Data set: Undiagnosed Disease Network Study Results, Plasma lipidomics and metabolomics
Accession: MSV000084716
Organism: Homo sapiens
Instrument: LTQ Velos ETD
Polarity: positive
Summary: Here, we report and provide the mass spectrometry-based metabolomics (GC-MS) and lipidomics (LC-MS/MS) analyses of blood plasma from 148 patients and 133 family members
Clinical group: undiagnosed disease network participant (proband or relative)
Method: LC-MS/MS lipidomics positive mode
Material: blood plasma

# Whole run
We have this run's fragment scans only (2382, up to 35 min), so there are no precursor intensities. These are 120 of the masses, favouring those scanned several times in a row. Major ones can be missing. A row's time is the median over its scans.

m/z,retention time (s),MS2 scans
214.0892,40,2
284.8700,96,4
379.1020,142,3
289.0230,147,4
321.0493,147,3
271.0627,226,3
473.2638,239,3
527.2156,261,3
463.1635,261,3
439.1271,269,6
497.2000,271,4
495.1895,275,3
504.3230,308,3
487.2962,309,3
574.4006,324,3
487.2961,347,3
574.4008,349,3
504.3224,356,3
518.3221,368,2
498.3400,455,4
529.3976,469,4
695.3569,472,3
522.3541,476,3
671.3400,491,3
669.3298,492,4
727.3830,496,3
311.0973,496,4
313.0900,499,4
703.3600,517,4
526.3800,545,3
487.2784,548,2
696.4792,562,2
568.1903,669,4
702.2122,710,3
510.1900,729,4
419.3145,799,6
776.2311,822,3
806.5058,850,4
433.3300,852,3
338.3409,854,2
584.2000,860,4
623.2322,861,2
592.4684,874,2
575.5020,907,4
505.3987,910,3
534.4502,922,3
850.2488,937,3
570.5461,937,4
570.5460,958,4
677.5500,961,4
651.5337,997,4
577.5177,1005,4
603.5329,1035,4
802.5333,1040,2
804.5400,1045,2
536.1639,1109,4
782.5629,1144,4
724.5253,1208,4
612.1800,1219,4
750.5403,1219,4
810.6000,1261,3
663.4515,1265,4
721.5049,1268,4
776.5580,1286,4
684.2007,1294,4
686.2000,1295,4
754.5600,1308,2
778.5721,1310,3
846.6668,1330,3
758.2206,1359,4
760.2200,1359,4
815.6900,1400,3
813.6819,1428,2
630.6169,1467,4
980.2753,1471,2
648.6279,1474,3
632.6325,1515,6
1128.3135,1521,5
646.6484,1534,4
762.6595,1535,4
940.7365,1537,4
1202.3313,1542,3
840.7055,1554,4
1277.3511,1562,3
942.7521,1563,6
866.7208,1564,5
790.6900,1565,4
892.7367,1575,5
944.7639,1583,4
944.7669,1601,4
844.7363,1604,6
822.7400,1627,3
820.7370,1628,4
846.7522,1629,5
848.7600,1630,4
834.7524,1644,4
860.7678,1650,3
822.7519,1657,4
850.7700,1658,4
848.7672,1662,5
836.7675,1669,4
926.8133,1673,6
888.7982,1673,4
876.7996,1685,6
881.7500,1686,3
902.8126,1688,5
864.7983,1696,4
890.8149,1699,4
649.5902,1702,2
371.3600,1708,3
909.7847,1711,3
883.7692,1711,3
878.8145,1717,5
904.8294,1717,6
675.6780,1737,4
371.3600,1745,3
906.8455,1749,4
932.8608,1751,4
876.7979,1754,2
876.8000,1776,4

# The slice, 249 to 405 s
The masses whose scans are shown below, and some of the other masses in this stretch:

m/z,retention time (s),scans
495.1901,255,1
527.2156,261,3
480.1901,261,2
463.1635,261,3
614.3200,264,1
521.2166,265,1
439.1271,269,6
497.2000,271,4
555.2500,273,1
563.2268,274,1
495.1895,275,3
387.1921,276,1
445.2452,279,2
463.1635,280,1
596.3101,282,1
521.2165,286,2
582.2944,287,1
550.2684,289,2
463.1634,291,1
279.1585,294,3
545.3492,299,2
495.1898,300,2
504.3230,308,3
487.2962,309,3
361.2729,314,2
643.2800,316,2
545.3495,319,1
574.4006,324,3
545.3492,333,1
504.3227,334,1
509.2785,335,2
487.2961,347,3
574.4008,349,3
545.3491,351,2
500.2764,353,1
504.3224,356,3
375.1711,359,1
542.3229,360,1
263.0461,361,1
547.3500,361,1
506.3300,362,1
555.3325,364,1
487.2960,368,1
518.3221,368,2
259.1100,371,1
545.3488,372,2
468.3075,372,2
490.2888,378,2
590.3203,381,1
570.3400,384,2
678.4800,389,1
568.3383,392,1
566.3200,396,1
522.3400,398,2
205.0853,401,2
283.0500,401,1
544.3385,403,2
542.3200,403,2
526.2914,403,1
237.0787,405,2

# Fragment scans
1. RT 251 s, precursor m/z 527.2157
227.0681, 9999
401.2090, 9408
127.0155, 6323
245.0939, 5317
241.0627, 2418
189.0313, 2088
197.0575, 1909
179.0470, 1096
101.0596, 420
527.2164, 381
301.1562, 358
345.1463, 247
Ion C22H41O10P2+, likely [M+H]+ of C22H40O10P2; structure open.
Peaks: m/z 527.2164 C22H41O10P2+ (precursor); m/z 401.2090 C20H34O6P+ (loss of C2H7O4P); m/z 245.0939 C11H18O4P+; m/z 241.0627 C11H14O4P+; m/z 227.0681 C7H16O6P+; m/z 197.0575 C6H14O5P+; m/z 189.0313 C7H10O4P+; m/z 179.0470 C6H12O4P+; m/z 127.0155 C2H8O4P+; m/z 101.0596 C5H9O2+
Ranked candidates for C22H40O10P2 [M+H]+: COP(=O)(OC)OCC(CO)(CO)COP(=O)(OC)Oc1ccc(C(C)(C)C)cc1C(C)(C)C (in silico) (0.14); other (0.86)

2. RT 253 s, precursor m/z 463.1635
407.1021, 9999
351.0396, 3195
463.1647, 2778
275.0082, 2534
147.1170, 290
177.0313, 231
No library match. Ranked ion formulas (unconfirmed): C21H27N4O6S+ 0.57. The first would be C21H26N4O6S as [M+H]+. Assuming C21H27N4O6S+: peaks explained: 407.1021 C17H19N4O6S+, 351.0396 C13H11N4O6S+, 275.0082 C7H7N4O6S+. Precursor loses C4H8 to 407.1021.

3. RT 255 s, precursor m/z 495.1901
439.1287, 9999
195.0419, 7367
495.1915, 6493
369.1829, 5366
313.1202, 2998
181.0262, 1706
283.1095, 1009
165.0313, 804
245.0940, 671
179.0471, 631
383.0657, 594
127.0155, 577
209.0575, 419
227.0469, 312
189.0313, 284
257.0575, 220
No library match. Ranked ion formulas (unconfirmed): C21H37O9P2+ 0.52. The first would be C21H36O9P2 as [M+H]+. Assuming C21H37O9P2+: assigned product ions: 439.1287 C17H29O9P2+, 383.0657 C13H21O9P2+, 369.1829 C19H30O5P+, 313.1202 C15H22O5P+, 283.1095 C14H20O4P+, 245.0940 C11H18O4P+, 209.0575 C7H14O5P+, 195.0419 C6H12O5P+, 181.0262 C5H10O5P+, 179.0471 C6H12O4P+, 165.0313 C5H10O4P+, 127.0155 C2H8O4P+. Precursor loses C4H8 to 439.1287.

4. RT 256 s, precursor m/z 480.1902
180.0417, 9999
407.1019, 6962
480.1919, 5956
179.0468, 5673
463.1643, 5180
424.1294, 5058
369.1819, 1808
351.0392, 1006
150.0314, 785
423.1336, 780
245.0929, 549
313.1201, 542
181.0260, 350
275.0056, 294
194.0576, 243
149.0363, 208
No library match. Ranked ion formulas (unconfirmed): C24H31N3NaO4S+ 0.16. Precursor loses NH3 to 463.1643, C4H8 to 424.1294.

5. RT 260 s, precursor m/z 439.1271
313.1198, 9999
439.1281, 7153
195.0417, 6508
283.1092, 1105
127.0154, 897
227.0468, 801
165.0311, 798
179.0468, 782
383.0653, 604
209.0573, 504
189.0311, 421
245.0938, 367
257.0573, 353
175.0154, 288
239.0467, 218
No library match. Ranked ion formulas (unconfirmed): C17H29O9P2+ 0.55; C22H25NaO6P+ 0.28. The first would be C17H28O9P2 as [M+H]+. Assuming C17H29O9P2+: fragments: 383.0653 C13H21O9P2+, 313.1198 C15H22O5P+, 283.1092 C14H20O4P+, 227.0468 C10H12O4P+, 209.0573 C7H14O5P+, 195.0417 C6H12O5P+, 189.0311 C7H10O4P+, 179.0468 C6H12O4P+, 165.0311 C5H10O4P+, 127.0154 C2H8O4P+.

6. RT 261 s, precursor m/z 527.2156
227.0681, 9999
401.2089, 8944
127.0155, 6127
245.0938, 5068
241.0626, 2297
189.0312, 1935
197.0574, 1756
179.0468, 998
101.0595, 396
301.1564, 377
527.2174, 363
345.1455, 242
Ion C22H41O10P2+, likely [M+H]+ of C22H40O10P2; structure open.
Peaks: m/z 527.2174 C22H41O10P2+ (precursor); m/z 401.2089 C20H34O6P+ (loss of C2H7O4P); m/z 245.0938 C11H18O4P+; m/z 241.0626 C11H14O4P+; m/z 227.0681 C7H16O6P+; m/z 197.0574 C6H14O5P+; m/z 189.0312 C7H10O4P+; m/z 179.0468 C6H12O4P+; m/z 127.0155 C2H8O4P+
Ranked candidates for C22H40O10P2 [M+H]+: COP(=O)(OC)OCC(CO)(CO)COP(=O)(OC)Oc1ccc(C(C)(C)C)cc1C(C)(C)C (in silico) (0.14); other (0.86)

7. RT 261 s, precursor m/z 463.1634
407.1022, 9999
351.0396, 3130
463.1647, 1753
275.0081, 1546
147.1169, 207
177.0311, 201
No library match. Ranked ion formulas (unconfirmed): C20H33O8P2+ 0.39. Precursor loses C4H8 to 407.1022.

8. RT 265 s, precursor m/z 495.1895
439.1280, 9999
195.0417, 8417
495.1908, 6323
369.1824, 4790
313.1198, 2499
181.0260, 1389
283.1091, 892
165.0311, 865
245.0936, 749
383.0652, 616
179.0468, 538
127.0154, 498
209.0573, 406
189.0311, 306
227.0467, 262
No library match. Ranked ion formulas (unconfirmed): C21H37O9P2+ 0.83. The first would be C21H36O9P2 as [M+H]+. Assuming C21H37O9P2+: assigned ions: 439.1280 C17H29O9P2+, 383.0652 C13H21O9P2+, 369.1824 C19H30O5P+, 313.1198 C15H22O5P+, 283.1091 C14H20O4P+, 245.0936 C11H18O4P+, 209.0573 C7H14O5P+, 195.0417 C6H12O5P+, 181.0260 C5H10O5P+, 179.0468 C6H12O4P+, 165.0311 C5H10O4P+, 127.0154 C2H8O4P+. Precursor loses C4H8 to 439.1280.

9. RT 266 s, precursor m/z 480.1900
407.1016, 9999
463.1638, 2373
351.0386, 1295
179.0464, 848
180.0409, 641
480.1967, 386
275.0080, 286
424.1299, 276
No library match. Ranked ion formulas (unconfirmed): C29H26N3O4+ 0.90. Assuming C29H26N3O4+: assigned ions: 463.1638 C29H23N2O4+, 407.1016 C25H15N2O4+, 180.0409 C7H6N3O3+. Precursor loses NH3 to 463.1638.

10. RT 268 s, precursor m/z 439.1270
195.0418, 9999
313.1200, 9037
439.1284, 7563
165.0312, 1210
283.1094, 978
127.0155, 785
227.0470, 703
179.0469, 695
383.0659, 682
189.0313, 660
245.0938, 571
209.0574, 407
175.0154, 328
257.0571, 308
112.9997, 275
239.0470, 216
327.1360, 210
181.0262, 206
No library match. Ranked ion formulas (unconfirmed): C17H29O9P2+ 0.35; C22H25NaO6P+ 0.11.

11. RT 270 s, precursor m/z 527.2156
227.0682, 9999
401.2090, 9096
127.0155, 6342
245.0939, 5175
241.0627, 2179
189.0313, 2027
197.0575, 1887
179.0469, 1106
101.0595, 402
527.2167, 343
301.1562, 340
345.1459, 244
Ion C22H41O10P2+, likely [M+H]+ of C22H40O10P2; structure open.
Peaks: m/z 527.2167 C22H41O10P2+ (precursor); m/z 401.2090 C20H34O6P+ (loss of C2H7O4P); m/z 245.0939 C11H18O4P+; m/z 241.0627 C11H14O4P+; m/z 227.0682 C7H16O6P+; m/z 197.0575 C6H14O5P+; m/z 189.0313 C7H10O4P+; m/z 179.0469 C6H12O4P+; m/z 127.0155 C2H8O4P+; m/z 101.0595 C5H9O2+
Ranked candidates for C22H40O10P2 [M+H]+: COP(=O)(OC)OCC(CO)(CO)COP(=O)(OC)Oc1ccc(C(C)(C)C)cc1C(C)(C)C (in silico) (0.14); other (0.86)

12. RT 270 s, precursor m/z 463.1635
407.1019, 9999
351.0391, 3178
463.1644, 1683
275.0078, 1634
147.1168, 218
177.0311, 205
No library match. Ranked ion formulas (unconfirmed): C20H33O8P2+ 0.36. Precursor loses C4H8 to 407.1019.

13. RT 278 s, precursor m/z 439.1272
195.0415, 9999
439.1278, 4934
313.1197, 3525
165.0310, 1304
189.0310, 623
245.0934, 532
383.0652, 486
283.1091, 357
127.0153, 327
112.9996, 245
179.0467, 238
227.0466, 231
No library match. Ranked ion formulas (unconfirmed): C17H29O9P2+ 0.51; C22H25NaO6P+ 0.25. The first would be C17H28O9P2 as [M+H]+. Assuming C17H29O9P2+: peaks explained: 383.0652 C13H21O9P2+, 313.1197 C15H22O5P+, 245.0934 C11H18O4P+, 195.0415 C6H12O5P+, 189.0310 C7H10O4P+, 165.0310 C5H10O4P+.

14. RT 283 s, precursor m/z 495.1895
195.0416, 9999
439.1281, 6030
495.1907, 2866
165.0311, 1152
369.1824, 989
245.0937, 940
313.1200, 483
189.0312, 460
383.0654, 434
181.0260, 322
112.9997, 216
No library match. Ranked ion formulas (unconfirmed): C21H37O9P2+ 0.86. The first would be C21H36O9P2 as [M+H]+. Assuming C21H37O9P2+: assigned product ions: 439.1281 C17H29O9P2+, 383.0654 C13H21O9P2+, 369.1824 C19H30O5P+, 313.1200 C15H22O5P+, 245.0937 C11H18O4P+, 195.0416 C6H12O5P+, 189.0312 C7H10O4P+, 165.0311 C5H10O4P+. Precursor loses C4H8 to 439.1281.

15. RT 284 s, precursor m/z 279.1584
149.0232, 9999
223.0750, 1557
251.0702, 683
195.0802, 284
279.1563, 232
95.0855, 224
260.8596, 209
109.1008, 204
Ion C16H23O4+, likely [M+H]+ of C16H22O4; structure open. Class: Benzene and substituted derivatives. A better scan would help confirm this.
Peaks: m/z 279.1563 C16H23O4+ (precursor); m/z 149.0232 C8H5O3+ (loss of C8H18O)
Ranked candidates for C16H22O4 [M+H]+: Dibutyl phthalate, CCCCOC(=O)c1ccccc1C(=O)OCCCC (0.08); Diisobutyl phthalate, CC(C)COC(=O)c1ccccc1C(=O)OCC(C)C (0.04); MEHP, CCCCC(CC)COC(=O)c1ccccc1C(=O)O (0.03); other (0.85)

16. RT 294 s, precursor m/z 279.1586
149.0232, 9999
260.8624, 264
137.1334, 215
[M+H]+ of C16H22O4; a weak lead is Dibutyl phthalate, CCCCOC(=O)c1ccccc1C(=O)OCCCC or something close to it. Class: Benzene and substituted derivatives.
Peaks: m/z 149.0232 C8H5O3+ (loss of C8H18O)

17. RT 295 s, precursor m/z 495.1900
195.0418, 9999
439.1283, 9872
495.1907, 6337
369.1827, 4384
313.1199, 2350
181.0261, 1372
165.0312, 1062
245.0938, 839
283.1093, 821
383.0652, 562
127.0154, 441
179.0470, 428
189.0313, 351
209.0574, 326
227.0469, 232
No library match. Ranked ion formulas (unconfirmed): C21H37O9P2+ 0.62. The first would be C21H36O9P2 as [M+H]+. Assuming C21H37O9P2+: peaks explained: 439.1283 C17H29O9P2+, 383.0652 C13H21O9P2+, 369.1827 C19H30O5P+, 313.1199 C15H22O5P+, 283.1093 C14H20O4P+, 245.0938 C11H18O4P+, 195.0418 C6H12O5P+, 181.0261 C5H10O5P+, 179.0470 C6H12O4P+, 165.0312 C5H10O4P+, 127.0154 C2H8O4P+. Precursor loses C4H8 to 439.1283.

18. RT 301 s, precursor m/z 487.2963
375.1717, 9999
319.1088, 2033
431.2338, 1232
Tentatively CC(C)(C)c1cc2c(c(C(C)(C)C)c1)OP(=O)(O)Oc1c(cc(C(C)(C)C)cc1C(C)(C)C)C2 (C29H43O4P, [M+H]+). Class: Organic phosphoric acids and derivatives.
Peaks: m/z 431.2338 C25H36O4P+ (loss of C4H8); m/z 375.1717 C21H28O4P+ (loss of C8H16); m/z 319.1088 C17H20O4P+ (loss of C12H24)
Ranked candidates for C29H43O4P [M+H]+: CC(C)(C)c1cc2c(c(C(C)(C)C)c1)OP(=O)(O)Oc1c(cc(C(C)(C)C)cc1C(C)(C)C)C2 (0.54); CC(C)(C)c1ccc2c(C(C)(C)C)c1Cc1c(C(C)(C)C)ccc(c1C(C)(C)C)OP(=O)(O)O2 (0.04); COP1(=O)Oc2c(cc(C(C)(C)C)cc2C(C)(C)C)-c2cc(C(C)(C)C)cc(C(C)(C)C)c2O1 (0.04); CC(C)(C)c1cc2c(c(C(C)(C)C)c1)Cc1c(cc(C(C)(C)C)cc1C(C)(C)C)OP(=O)(O)O2 (0.04); other (0.34)

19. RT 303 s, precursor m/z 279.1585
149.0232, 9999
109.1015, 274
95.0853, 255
[M+H]+ of C16H22O4; a weak lead is Dibutyl phthalate, CCCCOC(=O)c1ccccc1C(=O)OCCCC or something close to it. Class: Benzene and substituted derivatives.
Peaks: m/z 149.0232 C8H5O3+ (loss of C8H18O)

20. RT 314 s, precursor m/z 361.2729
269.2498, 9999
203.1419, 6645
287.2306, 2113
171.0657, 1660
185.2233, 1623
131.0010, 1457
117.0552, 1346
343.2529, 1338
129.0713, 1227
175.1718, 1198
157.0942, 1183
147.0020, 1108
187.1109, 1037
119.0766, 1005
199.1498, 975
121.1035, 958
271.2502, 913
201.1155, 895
Best ion formula, uncertain: C23H37O3+.

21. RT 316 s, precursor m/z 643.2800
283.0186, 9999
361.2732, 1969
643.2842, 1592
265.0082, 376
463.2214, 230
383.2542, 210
Lipid LPI 20:4 (C29H49O12P, [M+Na]+); chains and positions are not fixed.
Peaks: m/z 643.2842 C29H49NaO12P+ (precursor); m/z 361.2732 C23H37O3+; m/z 283.0186 C6H13NaO9P+

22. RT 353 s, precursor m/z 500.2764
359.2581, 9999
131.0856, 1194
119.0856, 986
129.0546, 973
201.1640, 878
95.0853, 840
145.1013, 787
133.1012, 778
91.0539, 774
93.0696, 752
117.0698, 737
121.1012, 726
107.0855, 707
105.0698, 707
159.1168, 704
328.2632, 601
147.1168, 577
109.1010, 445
lysophosphatidylethanolamine; LPE 20:5; C25H42NO7P; [M+H]+.
Peaks: m/z 359.2581 C23H35O3+ (loss of C2H8NO4P); m/z 328.2632 C22H34NO+ (loss of C3H9O6P); m/z 201.1640 C15H21+; m/z 159.1168 C12H15+; m/z 147.1168 C11H15+; m/z 145.1013 C11H13+; m/z 133.1012 C10H13+; m/z 131.0856 C10H11+; m/z 129.0546 C6H9O3+; m/z 121.1012 C9H13+; m/z 119.0856 C9H11+; m/z 117.0698 C9H9+; m/z 109.1010 C8H13+; m/z 107.0855 C8H11+; m/z 105.0698 C8H9+; m/z 95.0853 C7H11+; m/z 93.0696 C7H9+; m/z 91.0539 C7H7+

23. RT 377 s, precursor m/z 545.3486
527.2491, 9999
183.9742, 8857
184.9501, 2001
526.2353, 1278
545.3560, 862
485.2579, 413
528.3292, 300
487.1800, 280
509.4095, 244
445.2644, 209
Best ion formula, uncertain: C31H50N2O4P+. This ion alone may not settle the call. Much of the strong signal is not assigned to this ion.

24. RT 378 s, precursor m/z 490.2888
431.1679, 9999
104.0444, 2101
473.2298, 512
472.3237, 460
Composition C22H46NNaO7P+; not identified further. A better scan would help confirm this. Much of the strong signal is not assigned to this ion.

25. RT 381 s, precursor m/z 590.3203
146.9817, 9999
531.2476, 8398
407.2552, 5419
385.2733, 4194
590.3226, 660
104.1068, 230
Tentatively the lipid LPC 22:6 (C30H50NO7P, [M+Na]+).
Peaks: m/z 590.3226 C30H50NNaO7P+ (precursor); m/z 531.2476 C27H41NaO7P+ (loss of C3H9N); m/z 385.2733 C25H37O3+; m/z 146.9817 C2H5NaO4P+

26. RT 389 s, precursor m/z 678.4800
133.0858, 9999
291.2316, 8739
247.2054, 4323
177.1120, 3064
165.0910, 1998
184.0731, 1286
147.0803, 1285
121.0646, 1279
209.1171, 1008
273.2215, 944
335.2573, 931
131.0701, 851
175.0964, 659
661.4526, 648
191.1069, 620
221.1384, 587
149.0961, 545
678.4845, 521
[M+NH4]+ of C35H64O11; a weak lead is CCCCCCCCCc1ccc(OCCOCCOCCOCCOCCOCCOCCOCCOCCOCCO)cc1 or something close to it. Class: Phenol ethers.
Peaks: m/z 678.4845 C35H68NO11+ (precursor); m/z 661.4526 C35H65O11+ (loss of NH3); m/z 335.2573 C21H35O3+; m/z 291.2316 C19H31O2+; m/z 273.2215 C19H29O+; m/z 247.2054 C17H27O+; m/z 221.1384 C10H21O5+; m/z 209.1171 C12H17O3+; m/z 191.1069 C12H15O2+; m/z 177.1120 C8H17O4+; m/z 175.0964 C8H15O4+; m/z 165.0910 C10H13O2+; m/z 149.0961 C10H13O+; m/z 147.0803 C10H11O+; m/z 133.0858 C6H13O3+; m/z 131.0701 C6H11O3+; m/z 121.0646 C8H9O+
Ranked candidates for C35H64O11 [M+NH4]+: CCCCCCCCCc1ccc(OCCOCCOCCOCCOCCOCCOCCOCCOCCOCCO)cc1 (0.34); CC(C)CC(C)CC(C)c1ccc(OCCOCCOCCOCCOCCOCCOCCOCCOCCOCCO)cc1 (0.06); CCC(C)CCC(CC)c1ccc(OCCOCCOCCOCCOCCOCCOCCOCCOCCOCCO)cc1 (0.06); CCCCCCC(C)(C)c1ccc(OCCOCCOCCOCCOCCOCCOCCOCCOCCOCCO)cc1 (0.04); CC(C)CCCCCCc1ccc(OCCOCCOCCOCCOCCOCCOCCOCCOCCOCCO)cc1 (0.03); other (0.47)

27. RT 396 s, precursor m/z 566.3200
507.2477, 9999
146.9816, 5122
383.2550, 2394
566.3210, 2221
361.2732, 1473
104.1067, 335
Likely the lipid LPC 20:4 (C28H50NO7P, [M+Na]+).
Peaks: m/z 566.3210 C28H50NNaO7P+ (precursor); m/z 507.2477 C25H41NaO7P+ (loss of C3H9N); m/z 361.2732 C23H37O3+; m/z 146.9816 C2H5NaO4P+

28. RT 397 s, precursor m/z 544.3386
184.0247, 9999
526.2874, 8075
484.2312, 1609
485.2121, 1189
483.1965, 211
Composition C28H51NO7P+; not identified further. A better scan would help confirm this. Much of the strong signal is not assigned to this ion.

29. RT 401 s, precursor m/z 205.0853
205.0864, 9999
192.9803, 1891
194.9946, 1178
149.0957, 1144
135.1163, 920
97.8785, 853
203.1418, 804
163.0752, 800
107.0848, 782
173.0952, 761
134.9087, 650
Best ion formula, uncertain: C12H13O3+. A better scan would help confirm this.

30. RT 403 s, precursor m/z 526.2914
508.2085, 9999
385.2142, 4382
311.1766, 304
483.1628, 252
Best ion formula, uncertain: C27H45NO7P+. A better scan would help confirm this. Much of the strong signal is not assigned to this ion.

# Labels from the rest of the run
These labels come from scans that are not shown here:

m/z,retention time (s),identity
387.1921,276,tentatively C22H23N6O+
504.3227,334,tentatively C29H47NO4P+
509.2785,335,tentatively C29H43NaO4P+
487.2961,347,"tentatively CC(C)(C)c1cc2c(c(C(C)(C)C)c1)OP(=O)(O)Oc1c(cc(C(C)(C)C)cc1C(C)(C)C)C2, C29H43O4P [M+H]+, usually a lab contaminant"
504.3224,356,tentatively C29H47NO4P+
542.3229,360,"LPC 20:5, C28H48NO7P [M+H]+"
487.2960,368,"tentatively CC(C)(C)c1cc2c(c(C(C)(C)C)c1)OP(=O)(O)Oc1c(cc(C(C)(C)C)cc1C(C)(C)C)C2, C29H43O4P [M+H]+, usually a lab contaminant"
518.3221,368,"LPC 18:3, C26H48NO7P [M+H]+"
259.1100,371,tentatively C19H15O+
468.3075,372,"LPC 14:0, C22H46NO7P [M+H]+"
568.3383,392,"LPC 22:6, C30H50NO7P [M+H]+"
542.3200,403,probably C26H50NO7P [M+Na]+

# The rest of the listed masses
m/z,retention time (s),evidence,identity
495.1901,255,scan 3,unassigned
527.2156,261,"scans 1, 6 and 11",probably C22H40O10P2 [M+H]+
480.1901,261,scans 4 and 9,unassigned
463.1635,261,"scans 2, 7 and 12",unassigned
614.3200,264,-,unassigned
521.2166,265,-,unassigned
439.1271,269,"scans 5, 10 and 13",unassigned
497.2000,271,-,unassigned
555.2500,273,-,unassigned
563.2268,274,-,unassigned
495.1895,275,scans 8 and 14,unassigned
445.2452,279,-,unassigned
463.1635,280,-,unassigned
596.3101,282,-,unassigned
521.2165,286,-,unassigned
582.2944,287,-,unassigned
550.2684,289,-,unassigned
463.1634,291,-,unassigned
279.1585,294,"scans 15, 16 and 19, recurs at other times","tentatively Dibutyl phthalate or an isomer, C16H22O4 [M+H]+, usually a lab contaminant (perhaps background, or a peak's tail)"
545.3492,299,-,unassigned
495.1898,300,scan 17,unassigned
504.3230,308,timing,"probably [M+NH4]+ of the molecule that gives 487.2962 (C29H43O4P), usually a lab contaminant"
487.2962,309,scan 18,"tentatively CC(C)(C)c1cc2c(c(C(C)(C)C)c1)OP(=O)(O)Oc1c(cc(C(C)(C)C)cc1C(C)(C)C)C2, C29H43O4P [M+H]+, usually a lab contaminant"
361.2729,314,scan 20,tentatively C23H37O3+
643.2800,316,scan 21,"LPI 20:4, C29H49O12P [M+Na]+"
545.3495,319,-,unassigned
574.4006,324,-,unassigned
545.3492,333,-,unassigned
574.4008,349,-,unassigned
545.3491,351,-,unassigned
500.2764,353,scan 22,"LPE 20:5, C25H42NO7P [M+H]+"
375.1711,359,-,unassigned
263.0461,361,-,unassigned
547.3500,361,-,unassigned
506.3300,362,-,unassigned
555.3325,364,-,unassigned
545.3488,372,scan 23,tentatively C31H50N2O4P+ (the spectrum may be mixed)
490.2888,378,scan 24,probably C22H46NNaO7P+ (the spectrum may be mixed)
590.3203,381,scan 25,"tentatively LPC 22:6, C30H50NO7P [M+Na]+"
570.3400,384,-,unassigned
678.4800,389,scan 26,"tentatively CCCCCCCCCc1ccc(OCCOCCOCCOCCOCCOCCOCCOCCOCCOCCO)cc1 or an isomer, C35H64O11 [M+NH4]+, usually a lab contaminant"
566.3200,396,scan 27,"likely LPC 20:4, C28H50NO7P [M+Na]+"
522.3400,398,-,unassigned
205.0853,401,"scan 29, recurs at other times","tentatively C12H13O3+ (perhaps background, or a peak's tail)"
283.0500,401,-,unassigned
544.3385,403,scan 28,probably C28H51NO7P+ (the spectrum may be mixed)
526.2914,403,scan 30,tentatively C27H45NO7P+ (the spectrum may be mixed)
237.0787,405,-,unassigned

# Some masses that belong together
- At 309 s, 2 masses probably come from one molecule, tentatively CC(C)(C)c1cc2c(c(C(C)(C)C)c1)OP(=O)(O)Oc1c(cc(C(C)(C)C)cc1C(C)(C)C)C2 (C29H43O4P), usually a lab contaminant: 487.2962 [M+H]+ and 504.3230 [M+NH4]+.